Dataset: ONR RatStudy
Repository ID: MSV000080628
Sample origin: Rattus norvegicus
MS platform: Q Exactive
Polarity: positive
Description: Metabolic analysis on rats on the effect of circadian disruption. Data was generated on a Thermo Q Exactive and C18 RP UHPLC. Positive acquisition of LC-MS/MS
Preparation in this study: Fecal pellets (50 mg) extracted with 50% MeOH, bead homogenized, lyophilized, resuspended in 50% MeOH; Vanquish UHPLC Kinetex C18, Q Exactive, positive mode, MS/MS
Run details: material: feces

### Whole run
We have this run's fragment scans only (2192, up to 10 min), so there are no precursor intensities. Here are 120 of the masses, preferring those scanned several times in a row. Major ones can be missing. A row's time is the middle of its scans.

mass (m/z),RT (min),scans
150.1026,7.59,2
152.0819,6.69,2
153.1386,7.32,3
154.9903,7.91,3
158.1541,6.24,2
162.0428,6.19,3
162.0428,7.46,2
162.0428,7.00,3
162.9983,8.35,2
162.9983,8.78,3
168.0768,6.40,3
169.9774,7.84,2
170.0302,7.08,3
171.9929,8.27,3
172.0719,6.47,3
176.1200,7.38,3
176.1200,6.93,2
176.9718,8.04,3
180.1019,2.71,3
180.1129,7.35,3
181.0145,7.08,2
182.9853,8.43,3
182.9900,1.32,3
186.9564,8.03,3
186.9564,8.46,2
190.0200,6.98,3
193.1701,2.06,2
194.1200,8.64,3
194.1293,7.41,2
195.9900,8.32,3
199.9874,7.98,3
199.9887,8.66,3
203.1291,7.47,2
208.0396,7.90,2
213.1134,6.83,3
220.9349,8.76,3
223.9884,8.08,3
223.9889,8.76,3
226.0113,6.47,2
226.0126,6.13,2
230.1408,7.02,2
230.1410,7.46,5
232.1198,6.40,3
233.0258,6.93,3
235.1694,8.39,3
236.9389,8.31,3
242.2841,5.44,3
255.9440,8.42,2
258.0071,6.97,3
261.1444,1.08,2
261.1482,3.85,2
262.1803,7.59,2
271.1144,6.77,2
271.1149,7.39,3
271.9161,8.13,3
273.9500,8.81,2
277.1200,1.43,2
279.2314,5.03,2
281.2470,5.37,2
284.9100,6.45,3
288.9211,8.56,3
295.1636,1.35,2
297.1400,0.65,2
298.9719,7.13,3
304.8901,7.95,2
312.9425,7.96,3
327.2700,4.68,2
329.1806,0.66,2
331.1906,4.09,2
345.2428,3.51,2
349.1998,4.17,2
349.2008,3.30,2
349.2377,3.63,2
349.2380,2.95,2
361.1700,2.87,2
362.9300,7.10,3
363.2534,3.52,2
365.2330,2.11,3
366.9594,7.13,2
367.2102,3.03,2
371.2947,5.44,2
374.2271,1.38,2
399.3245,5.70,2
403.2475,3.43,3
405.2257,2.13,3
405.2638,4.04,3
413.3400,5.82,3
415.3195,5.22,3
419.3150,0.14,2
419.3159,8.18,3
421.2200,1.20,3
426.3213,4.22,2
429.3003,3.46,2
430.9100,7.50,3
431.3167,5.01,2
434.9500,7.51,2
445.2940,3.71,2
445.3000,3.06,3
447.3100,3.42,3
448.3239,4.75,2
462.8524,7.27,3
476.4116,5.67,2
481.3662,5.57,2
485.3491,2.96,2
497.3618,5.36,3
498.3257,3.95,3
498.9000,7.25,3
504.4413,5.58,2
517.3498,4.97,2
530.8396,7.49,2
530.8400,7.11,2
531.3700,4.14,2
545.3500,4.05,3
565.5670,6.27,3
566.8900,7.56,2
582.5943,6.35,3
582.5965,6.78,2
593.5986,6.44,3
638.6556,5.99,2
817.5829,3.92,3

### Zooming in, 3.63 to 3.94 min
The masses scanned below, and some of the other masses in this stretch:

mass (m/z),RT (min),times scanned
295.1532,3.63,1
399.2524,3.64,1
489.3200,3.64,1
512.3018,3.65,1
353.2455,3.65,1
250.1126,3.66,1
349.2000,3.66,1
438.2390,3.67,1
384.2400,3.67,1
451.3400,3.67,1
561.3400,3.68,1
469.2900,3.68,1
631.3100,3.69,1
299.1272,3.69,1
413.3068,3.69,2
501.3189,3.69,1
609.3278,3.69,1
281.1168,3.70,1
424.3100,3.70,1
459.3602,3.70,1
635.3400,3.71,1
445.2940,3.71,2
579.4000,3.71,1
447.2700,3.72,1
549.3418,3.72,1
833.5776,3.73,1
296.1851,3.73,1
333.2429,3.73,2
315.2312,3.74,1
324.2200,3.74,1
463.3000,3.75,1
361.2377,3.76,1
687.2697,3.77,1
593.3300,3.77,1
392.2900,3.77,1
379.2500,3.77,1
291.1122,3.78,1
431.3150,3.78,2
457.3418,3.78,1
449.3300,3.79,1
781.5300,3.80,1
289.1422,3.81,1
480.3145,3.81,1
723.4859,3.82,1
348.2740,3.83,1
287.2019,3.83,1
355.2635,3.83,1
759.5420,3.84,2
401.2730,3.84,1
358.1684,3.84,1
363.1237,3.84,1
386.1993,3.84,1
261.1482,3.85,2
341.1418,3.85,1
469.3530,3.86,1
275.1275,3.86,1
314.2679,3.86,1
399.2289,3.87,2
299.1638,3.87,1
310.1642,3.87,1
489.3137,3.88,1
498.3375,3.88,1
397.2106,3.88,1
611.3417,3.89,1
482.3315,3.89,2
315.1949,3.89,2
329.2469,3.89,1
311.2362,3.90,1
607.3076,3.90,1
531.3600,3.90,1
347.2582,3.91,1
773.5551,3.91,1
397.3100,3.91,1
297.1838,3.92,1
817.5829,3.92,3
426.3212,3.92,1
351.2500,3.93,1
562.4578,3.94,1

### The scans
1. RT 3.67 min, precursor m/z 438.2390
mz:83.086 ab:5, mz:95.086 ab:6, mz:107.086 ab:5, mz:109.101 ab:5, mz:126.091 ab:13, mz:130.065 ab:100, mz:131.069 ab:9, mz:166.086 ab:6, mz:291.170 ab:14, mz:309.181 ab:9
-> C25H32N3O4+; most likely C25H31N3O4 as [M+H]+. No structure assigned. Confidence 0.71.

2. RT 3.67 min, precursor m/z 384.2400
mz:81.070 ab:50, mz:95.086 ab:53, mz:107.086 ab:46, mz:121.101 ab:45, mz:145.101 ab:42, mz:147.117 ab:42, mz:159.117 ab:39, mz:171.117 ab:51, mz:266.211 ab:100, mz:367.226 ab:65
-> Best ion formula, uncertain: C20H34NO6+. This scan alone may not settle the call. Confidence 0.71.

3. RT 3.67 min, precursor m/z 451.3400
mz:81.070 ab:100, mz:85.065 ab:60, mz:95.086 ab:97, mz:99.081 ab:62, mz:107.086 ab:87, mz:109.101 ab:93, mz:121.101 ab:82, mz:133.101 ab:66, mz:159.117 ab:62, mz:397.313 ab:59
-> Best ion formula, uncertain: C27H47O5+. This scan alone may not settle the call. Confidence 0.85.

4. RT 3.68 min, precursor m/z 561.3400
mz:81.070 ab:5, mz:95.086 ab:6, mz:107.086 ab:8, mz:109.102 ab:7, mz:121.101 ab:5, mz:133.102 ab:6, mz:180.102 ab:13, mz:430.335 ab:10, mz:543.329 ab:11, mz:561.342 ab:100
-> Precursor loses H2O to 543.329. Small ions: 133.102 C10H13+, 109.102 C8H13+, 107.086 C8H11+, 95.086 C7H11+, 81.070 C6H9+.

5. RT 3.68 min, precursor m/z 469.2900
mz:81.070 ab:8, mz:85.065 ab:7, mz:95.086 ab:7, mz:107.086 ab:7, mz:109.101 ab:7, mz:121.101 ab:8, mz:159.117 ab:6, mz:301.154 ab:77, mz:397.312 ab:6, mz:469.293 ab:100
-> Best ion formula, uncertain: C27H42NaO5+. This scan alone may not settle the call.

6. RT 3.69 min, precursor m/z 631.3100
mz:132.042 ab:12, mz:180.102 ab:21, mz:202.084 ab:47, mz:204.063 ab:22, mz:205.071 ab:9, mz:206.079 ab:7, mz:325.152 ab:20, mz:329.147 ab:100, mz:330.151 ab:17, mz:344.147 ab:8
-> Fragments: 204.063 C9H11NNaO3+, 202.084 C10H13NNaO2+. Best ion formula, uncertain: C33H44N4NaO7+. Confidence 0.51.
Candidates for C33H44N4O7 [M+Na]+, with the chance of each: CCC1=C(C)C(Cc2[nH]c(Cc3[nH]c(CC4NC(=O)C(C)=C4CCO)c(C)c3CCC(=O)O)c(CCC(=O)O)c2C)NC1=O, p=0.25; not listed, p=0.75

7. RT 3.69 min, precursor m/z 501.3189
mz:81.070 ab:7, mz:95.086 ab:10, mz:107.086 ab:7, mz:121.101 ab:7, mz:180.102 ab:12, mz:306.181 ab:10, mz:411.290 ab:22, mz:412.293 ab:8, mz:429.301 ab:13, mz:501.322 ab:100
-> Small ions: 121.101 C9H13+, 107.086 C8H11+, 95.086 C7H11+, 81.070 C6H9+.

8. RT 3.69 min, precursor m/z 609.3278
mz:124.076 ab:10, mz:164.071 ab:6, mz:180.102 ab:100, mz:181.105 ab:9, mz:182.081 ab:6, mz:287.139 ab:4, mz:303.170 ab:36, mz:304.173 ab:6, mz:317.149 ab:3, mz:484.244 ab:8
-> Assigned ions: 303.170 C17H23N2O3+, 180.102 C10H14NO2+. C33H45N4O7+; most likely C33H44N4O7 as [M+H]+. No structure assigned. Confidence 0.87. Likely class: Tetrapyrroles and derivatives.

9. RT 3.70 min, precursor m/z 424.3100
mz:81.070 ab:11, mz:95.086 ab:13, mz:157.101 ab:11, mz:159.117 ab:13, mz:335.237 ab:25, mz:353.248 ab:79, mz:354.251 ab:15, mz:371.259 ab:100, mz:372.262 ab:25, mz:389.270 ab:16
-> Small ions: 159.117 C12H15+, 157.101 C12H13+, 95.086 C7H11+, 81.070 C6H9+.

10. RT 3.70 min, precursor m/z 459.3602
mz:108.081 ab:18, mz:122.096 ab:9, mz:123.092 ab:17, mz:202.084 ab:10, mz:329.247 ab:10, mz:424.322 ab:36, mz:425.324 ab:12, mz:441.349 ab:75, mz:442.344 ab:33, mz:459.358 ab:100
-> C28H47N2O3+; most likely C28H46N2O3 as [M+H]+. No structure assigned. Confidence 0.77.

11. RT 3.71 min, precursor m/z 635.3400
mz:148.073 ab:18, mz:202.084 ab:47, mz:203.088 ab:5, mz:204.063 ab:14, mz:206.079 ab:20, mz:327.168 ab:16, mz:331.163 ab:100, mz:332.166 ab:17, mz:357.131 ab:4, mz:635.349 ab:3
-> Best ion formula, uncertain: C33H48N4NaO7+. This ion alone may not settle the call. Confidence 0.62.

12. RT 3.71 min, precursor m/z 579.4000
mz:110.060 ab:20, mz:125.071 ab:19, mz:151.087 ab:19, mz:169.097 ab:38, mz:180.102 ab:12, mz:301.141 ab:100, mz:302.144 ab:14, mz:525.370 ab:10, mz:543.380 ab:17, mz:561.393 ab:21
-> Peaks explained: 301.141 C13H21N2O6+, 169.097 C8H13N2O2+. Best ion formula, uncertain: C32H55N2O7+. Confidence 0.80.

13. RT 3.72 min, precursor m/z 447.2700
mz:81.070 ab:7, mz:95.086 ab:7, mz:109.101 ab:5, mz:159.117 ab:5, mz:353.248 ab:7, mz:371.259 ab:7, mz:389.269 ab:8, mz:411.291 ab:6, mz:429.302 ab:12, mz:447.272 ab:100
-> C24H40NaO6+; most likely C24H40O6 as [M+Na]+. No structure assigned. This scan alone may not settle the call. Confidence 0.90.

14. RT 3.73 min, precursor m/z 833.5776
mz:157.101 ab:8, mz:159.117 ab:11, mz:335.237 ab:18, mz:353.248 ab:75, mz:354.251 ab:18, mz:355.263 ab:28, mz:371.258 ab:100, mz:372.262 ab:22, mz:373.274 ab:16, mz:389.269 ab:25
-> Small ions: 159.117 C12H15+, 157.101 C12H13+.

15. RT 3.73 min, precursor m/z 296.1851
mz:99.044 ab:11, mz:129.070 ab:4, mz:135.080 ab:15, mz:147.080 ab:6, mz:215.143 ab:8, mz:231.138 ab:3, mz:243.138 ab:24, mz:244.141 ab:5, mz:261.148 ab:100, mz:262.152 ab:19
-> Best ion formula, uncertain: C16H26NO4+. Confidence 0.52.

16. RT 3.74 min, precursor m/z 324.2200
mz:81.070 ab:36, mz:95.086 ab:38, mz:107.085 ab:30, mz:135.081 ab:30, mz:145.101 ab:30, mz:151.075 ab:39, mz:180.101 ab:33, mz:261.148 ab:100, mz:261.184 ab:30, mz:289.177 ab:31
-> Small ions: 145.101 C11H13+, 107.085 C8H11+, 95.086 C7H11+, 81.070 C6H9+.

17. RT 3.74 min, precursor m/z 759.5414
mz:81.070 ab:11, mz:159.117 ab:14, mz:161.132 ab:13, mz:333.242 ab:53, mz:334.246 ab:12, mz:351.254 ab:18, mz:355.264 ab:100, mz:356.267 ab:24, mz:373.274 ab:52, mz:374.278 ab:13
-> Small ions: 161.132 C12H17+, 159.117 C12H15+, 81.070 C6H9+.

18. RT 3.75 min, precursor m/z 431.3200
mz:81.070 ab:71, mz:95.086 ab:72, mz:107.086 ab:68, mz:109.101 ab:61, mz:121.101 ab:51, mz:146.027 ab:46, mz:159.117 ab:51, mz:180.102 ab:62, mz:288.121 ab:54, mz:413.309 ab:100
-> Precursor loses H2O to 413.309. Small ions: 121.101 C9H13+, 109.101 C8H13+, 107.086 C8H11+, 95.086 C7H11+, 81.070 C6H9+.

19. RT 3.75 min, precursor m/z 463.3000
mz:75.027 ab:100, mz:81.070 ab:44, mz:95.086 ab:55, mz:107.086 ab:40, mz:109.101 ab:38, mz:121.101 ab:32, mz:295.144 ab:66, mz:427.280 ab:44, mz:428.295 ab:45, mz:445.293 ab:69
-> Precursor loses 2 H2O to 427.280. Small ions: 121.101 C9H13+, 109.101 C8H13+, 107.086 C8H11+, 95.086 C7H11+, 81.070 C6H9+.

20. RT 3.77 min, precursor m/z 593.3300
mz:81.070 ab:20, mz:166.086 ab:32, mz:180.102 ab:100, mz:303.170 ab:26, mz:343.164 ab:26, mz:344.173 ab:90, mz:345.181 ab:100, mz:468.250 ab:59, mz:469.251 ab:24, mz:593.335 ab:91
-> C33H45N4O6+; most likely C33H44N4O6 as [M+H]+. No structure assigned. Confidence 0.72. Likely class: Tetrapyrroles and derivatives. This scan alone may not settle the call.
Candidates for C33H44N4O6 [M+H]+, with the chance of each: Urobilinogen, CCC1=C(C)C(Cc2[nH]c(Cc3[nH]c(CC4NC(=O)C(C)=C4CC)c(C)c3CCC(=O)O)c(CCC(=O)O)c2C)NC1=O, p=0.41; CCC=C(C)C(Cc1[nH]c(C=C2N=C(CC3NC(=O)C(C)=C3CC)C(C)=C2CCC(=O)O)c(CCC(=O)O)c1C)NC=O, p=0.07; not listed, p=0.52

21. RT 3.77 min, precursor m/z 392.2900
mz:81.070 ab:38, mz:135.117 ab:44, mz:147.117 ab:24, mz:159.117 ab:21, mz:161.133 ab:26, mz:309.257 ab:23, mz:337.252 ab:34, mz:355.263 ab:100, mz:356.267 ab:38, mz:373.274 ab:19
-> Tentative formulas, best first: C22H38N3O3+ 0.76. The first would be C22H37N3O3 as [M+H]+. Small ions: 161.133 C12H17+, 159.117 C12H15+, 147.117 C11H15+, 135.117 C10H15+, 81.070 C6H9+.

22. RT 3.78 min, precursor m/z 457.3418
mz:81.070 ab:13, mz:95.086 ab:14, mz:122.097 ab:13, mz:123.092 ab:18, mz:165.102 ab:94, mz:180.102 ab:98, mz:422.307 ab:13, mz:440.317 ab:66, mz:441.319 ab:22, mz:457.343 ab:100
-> Composition C28H45N2O3+; not identified further. Confidence 0.96.

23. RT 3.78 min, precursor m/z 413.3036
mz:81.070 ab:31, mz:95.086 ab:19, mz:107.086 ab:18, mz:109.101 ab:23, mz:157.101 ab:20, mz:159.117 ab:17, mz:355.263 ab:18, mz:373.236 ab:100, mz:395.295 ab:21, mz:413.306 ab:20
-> Peaks explained: 395.295 C27H39O2+, 109.101 C8H13+, 81.070 C6H9+. Best ion formula, uncertain: C27H41O3+. Confidence 0.66.

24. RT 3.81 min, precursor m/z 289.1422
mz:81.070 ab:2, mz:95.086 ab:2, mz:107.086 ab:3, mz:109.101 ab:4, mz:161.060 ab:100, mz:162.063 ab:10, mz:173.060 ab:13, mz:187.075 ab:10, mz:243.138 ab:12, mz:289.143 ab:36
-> C17H21O4+; most likely C17H20O4 as [M+H]+. No structure assigned. Confidence 0.73.
Candidates for C17H20O4 [M+H]+, with the chance of each: CC1(C(=O)O)CCCC2(C)c3ccc(O)cc3C(=O)CC12, p=0.18; not listed, p=0.82

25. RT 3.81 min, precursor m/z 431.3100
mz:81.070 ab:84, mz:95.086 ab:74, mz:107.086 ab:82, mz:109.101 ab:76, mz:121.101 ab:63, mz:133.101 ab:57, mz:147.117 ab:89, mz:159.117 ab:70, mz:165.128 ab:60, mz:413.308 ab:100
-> Small ions: 147.117 C11H15+, 109.101 C8H13+, 107.086 C8H11+, 95.086 C7H11+, 81.070 C6H9+.

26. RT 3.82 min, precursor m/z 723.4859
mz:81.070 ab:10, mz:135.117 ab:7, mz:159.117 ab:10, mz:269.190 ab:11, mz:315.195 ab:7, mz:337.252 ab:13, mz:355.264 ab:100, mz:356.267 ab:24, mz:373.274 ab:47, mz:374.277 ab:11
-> Small ions: 159.117 C12H15+, 135.117 C10H15+, 81.070 C6H9+.

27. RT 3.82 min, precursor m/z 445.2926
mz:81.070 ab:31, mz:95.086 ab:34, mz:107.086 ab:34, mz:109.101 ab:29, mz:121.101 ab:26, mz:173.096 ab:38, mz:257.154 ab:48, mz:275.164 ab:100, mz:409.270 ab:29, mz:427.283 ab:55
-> Best ion formula, uncertain: C27H41O5+. This ion alone may not settle the call. Confidence 0.82.

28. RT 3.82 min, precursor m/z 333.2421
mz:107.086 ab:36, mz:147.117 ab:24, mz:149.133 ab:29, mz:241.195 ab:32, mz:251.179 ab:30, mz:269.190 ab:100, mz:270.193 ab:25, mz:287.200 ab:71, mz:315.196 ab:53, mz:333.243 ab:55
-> C21H33O3+; most likely C21H32O3 as [M+H]+. No structure assigned. Confidence 0.71.
Candidates for C21H32O3 [M+H]+, with the chance of each: Alfaxalone, CC(=O)C1CCC2C3CCC4CC(O)CCC4(C)C3C(=O)CC12C, p=0.14; 5beta-dihydrodeoxycorticosterone, CC12CCC(=O)CC1CCC1C2CCC2(C)C(C(=O)CO)CCC12, p=0.10; CC(O)C1CCC2C3C(=O)C=C4CC(O)CCC4(C)C3CCC12C, p=0.07; oxymetholone, CC12CC(=CO)C(=O)CC1CCC1C2CCC2(C)C1CCC2(C)O, p=0.05; not listed, p=0.64

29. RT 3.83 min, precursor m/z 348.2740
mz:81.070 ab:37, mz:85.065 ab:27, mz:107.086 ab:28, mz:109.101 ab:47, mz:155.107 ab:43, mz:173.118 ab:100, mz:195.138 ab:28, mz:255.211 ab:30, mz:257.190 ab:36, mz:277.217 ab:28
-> A weak lead: FA 18:1;O3, C18H34O5, [M+NH4]+. Confidence 0.56.

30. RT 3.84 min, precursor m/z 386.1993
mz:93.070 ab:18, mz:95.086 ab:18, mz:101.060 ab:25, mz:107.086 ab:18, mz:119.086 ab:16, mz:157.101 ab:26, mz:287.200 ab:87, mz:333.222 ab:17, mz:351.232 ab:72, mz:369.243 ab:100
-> Small ions: 157.101 C12H13+, 119.086 C9H11+, 107.086 C8H11+, 95.086 C7H11+, 93.070 C7H9+.

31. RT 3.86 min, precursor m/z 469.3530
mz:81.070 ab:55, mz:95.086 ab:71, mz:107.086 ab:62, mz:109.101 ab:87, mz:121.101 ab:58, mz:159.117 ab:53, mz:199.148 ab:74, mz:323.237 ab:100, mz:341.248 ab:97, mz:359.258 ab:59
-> C27H49O6+; most likely C27H48O6 as [M+H]+. No structure assigned. This scan alone may not settle the call. Confidence 0.76.

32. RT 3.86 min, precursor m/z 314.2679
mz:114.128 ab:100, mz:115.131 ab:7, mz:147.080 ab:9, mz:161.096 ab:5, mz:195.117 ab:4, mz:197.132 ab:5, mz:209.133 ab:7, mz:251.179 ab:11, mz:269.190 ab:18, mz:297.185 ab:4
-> Fragments: 161.096 C11H13O+, 147.080 C10H11O+, 114.128 C7H16N+. Best ion formula, uncertain: C18H36NO3+. Confidence 0.53.

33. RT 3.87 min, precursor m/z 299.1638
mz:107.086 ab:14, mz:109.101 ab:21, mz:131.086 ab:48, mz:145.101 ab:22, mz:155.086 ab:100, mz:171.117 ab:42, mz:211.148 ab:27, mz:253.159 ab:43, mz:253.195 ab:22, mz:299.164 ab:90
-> Fragments: 155.086 C12H11+, 131.086 C10H11+. Composition C19H23O3+; not identified further. Confidence 1.00.
Candidates for C19H22O3 [M+H]+, with the chance of each: CC(=O)c1ccc2c(c1)C1C(=O)OCC3(C)CCCC2(C)C13, p=0.07; CC(C)c1ccc2c(c1)C(=O)CC1C3(C)CCCC21OC3=O, p=0.04; not listed, p=0.89

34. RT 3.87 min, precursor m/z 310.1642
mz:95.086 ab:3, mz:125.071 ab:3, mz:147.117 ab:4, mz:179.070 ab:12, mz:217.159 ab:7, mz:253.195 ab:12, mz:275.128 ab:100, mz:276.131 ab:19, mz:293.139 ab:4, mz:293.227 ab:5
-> Best ion formula, uncertain: C16H24NO5+. Confidence 0.60.

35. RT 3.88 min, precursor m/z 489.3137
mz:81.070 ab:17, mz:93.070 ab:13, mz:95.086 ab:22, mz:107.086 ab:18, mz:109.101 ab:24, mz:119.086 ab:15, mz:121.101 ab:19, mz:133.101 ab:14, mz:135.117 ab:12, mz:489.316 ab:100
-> Tentative formulas, best first: C28H45N2O3S+ 0.29; C29H46O4P+ 0.26; C36H41O+ 0.22. Small ions: 121.101 C9H13+, 109.101 C8H13+, 107.086 C8H11+, 95.086 C7H11+, 81.070 C6H9+.

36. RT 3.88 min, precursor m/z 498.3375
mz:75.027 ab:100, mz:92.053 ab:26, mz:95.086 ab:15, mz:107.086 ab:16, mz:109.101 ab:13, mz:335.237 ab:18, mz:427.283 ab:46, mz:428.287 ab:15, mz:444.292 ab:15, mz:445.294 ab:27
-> Small ions: 109.101 C8H13+, 107.086 C8H11+, 95.086 C7H11+.

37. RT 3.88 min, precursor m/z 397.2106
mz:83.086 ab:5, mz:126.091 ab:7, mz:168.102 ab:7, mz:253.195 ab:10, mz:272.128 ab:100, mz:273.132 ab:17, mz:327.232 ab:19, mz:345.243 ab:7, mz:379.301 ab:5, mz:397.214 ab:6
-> Small ions: 83.086 C6H11+.

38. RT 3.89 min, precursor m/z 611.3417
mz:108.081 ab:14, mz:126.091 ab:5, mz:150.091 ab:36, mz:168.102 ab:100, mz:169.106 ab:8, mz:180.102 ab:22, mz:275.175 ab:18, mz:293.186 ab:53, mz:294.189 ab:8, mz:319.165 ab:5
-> Best ion formula, uncertain: C33H47N4O7+. Confidence 0.85.

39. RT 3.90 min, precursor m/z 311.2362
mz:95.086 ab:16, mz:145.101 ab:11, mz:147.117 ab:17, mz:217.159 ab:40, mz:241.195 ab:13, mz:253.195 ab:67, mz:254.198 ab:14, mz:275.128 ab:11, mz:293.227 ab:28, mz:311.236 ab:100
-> Composition C22H31O+; not identified further. Confidence 0.99.

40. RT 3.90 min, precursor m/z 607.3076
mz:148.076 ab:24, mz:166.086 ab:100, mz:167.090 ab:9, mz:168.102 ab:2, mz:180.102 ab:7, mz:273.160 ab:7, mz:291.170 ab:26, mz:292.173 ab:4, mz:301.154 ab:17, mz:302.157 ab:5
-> Assigned product ions: 301.154 C17H21N2O3+, 291.170 C16H23N2O3+, 273.160 C16H21N2O2+, 180.102 C10H14NO2+, 166.086 C9H12NO2+, 148.076 C9H10NO+. Composition C33H43N4O7+; not identified further. Confidence 0.97. Likely class: Tetrapyrroles and derivatives.

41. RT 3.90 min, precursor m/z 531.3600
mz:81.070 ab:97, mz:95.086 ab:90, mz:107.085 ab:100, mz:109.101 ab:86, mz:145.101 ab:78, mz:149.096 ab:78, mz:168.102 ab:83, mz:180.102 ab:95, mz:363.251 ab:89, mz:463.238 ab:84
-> Small ions: 145.101 C11H13+, 109.101 C8H13+, 107.085 C8H11+, 95.086 C7H11+, 81.070 C6H9+.

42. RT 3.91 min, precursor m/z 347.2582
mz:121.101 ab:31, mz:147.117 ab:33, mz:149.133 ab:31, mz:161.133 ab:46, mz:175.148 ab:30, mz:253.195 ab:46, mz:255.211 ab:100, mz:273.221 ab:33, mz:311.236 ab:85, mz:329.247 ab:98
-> Level 3: related to the [M+H-H2O]+ ion of a known compound, CC(C=CC(=O)O)C1CCC2C3CCC4CC(O)CCC4(C)C3CC(O)C12C, with -C2H2 (-26.0157 Da). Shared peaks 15, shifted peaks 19. That gives C22H35O3+. Treat the relationship as a lead only.

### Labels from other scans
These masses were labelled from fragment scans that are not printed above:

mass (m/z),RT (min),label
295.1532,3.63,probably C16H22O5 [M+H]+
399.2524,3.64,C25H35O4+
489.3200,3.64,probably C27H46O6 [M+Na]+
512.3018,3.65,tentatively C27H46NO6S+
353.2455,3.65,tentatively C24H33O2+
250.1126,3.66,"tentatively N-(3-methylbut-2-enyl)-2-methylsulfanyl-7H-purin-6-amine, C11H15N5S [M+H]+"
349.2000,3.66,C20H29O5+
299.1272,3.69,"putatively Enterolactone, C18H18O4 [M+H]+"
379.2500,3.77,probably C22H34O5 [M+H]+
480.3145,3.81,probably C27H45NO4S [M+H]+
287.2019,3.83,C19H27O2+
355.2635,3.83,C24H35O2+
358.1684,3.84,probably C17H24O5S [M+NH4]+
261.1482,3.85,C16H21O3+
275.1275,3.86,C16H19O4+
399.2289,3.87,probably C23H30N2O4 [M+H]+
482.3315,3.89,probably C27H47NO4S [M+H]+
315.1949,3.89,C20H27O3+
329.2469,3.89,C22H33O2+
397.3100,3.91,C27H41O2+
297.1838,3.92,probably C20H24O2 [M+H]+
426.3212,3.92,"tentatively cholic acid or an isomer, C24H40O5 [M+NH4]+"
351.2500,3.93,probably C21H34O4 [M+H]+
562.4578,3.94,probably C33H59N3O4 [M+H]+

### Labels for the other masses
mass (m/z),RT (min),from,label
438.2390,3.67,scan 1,probably C25H31N3O4 [M+H]+
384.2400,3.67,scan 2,tentatively C20H34NO6+
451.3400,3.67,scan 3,tentatively C27H47O5+
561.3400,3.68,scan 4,unassigned
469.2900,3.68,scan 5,tentatively C27H42NaO5+
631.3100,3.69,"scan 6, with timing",probably [M+Na]+ of the molecule that gives 609.3278 (C33H44N4O7)
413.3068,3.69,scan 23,tentatively C27H41O3+
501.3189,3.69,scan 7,unassigned
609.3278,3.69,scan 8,probably C33H44N4O7 [M+H]+
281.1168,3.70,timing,probably [M+H-H2O]+ of the molecule that gives 299.1272 (putatively Enterolactone)
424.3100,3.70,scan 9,unassigned
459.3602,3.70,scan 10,probably C28H46N2O3 [M+H]+
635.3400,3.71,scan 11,tentatively C33H48N4NaO7+
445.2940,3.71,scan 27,tentatively C27H41O5+
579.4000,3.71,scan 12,tentatively C32H55N2O7+
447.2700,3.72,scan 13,probably C24H40O6 [M+Na]+
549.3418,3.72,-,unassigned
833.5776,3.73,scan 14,unassigned
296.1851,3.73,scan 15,tentatively C16H26NO4+
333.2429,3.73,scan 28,probably C21H32O3 [M+H]+
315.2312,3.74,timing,probably [M+H-H2O]+ of the molecule that gives 333.2429 (C21H32O3)
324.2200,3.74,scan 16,unassigned
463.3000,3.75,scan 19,unassigned
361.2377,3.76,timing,probably [M+H-H2O]+ of the molecule that gives 379.2500 (C22H34O5)
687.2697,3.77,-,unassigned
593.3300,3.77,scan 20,probably C33H44N4O6 [M+H]+
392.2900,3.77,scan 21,unassigned
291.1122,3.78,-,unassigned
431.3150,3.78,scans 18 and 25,unassigned
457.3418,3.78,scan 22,C28H45N2O3+
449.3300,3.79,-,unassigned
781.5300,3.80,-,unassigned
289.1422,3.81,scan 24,probably C17H20O4 [M+H]+
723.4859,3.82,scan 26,unassigned
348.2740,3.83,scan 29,"tentatively FA 18:1;O3, C18H34O5 [M+NH4]+"
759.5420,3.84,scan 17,unassigned
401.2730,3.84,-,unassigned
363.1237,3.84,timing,probably [M+Na]+ of the molecule that gives 358.1684 (C17H24O5S)
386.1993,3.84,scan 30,unassigned
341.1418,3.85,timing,probably [M+H]+ of the molecule that gives 358.1684 (C17H24O5S)
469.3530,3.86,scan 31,probably C27H48O6 [M+H]+
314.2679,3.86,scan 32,tentatively C18H36NO3+
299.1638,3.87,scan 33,C19H23O3+
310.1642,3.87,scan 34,tentatively C16H24NO5+
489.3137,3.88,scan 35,unassigned
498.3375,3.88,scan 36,unassigned
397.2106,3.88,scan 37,unassigned
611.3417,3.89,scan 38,tentatively C33H47N4O7+
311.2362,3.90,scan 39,C22H31O+
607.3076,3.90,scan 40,C33H43N4O7+
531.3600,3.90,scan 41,unassigned
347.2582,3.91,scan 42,C22H35O3+
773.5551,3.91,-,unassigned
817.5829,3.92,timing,probably [2M+H]+ of the molecule that gives 426.3212 (tentatively cholic acid or an isomer)

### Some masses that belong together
- At 3.69 min, 2 masses probably come from one molecule, putatively Enterolactone (C18H18O4): 299.1272 [M+H]+ and 281.1168 [M+H-H2O]+.
- At 3.69 min, 2 masses probably come from one molecule, C33H44N4O7: 609.3278 [M+H]+ and 631.3100 [M+Na]+.
- At 3.73 min, 2 masses probably come from one molecule, C21H32O3: 333.2429 [M+H]+ and 315.2312 [M+H-H2O]+.
- At 3.77 min, 2 masses probably come from one molecule, C22H34O5: 379.2500 [M+H]+ and 361.2377 [M+H-H2O]+.
- At 3.84 min, 3 masses probably come from one molecule, C17H24O5S: 358.1684 [M+NH4]+, 341.1418 [M+H]+ and 363.1237 [M+Na]+.
- At 3.92 min, 2 masses probably come from one molecule, tentatively cholic acid or an isomer (C24H40O5): 426.3212 [M+NH4]+ and 817.5829 [2M+H]+.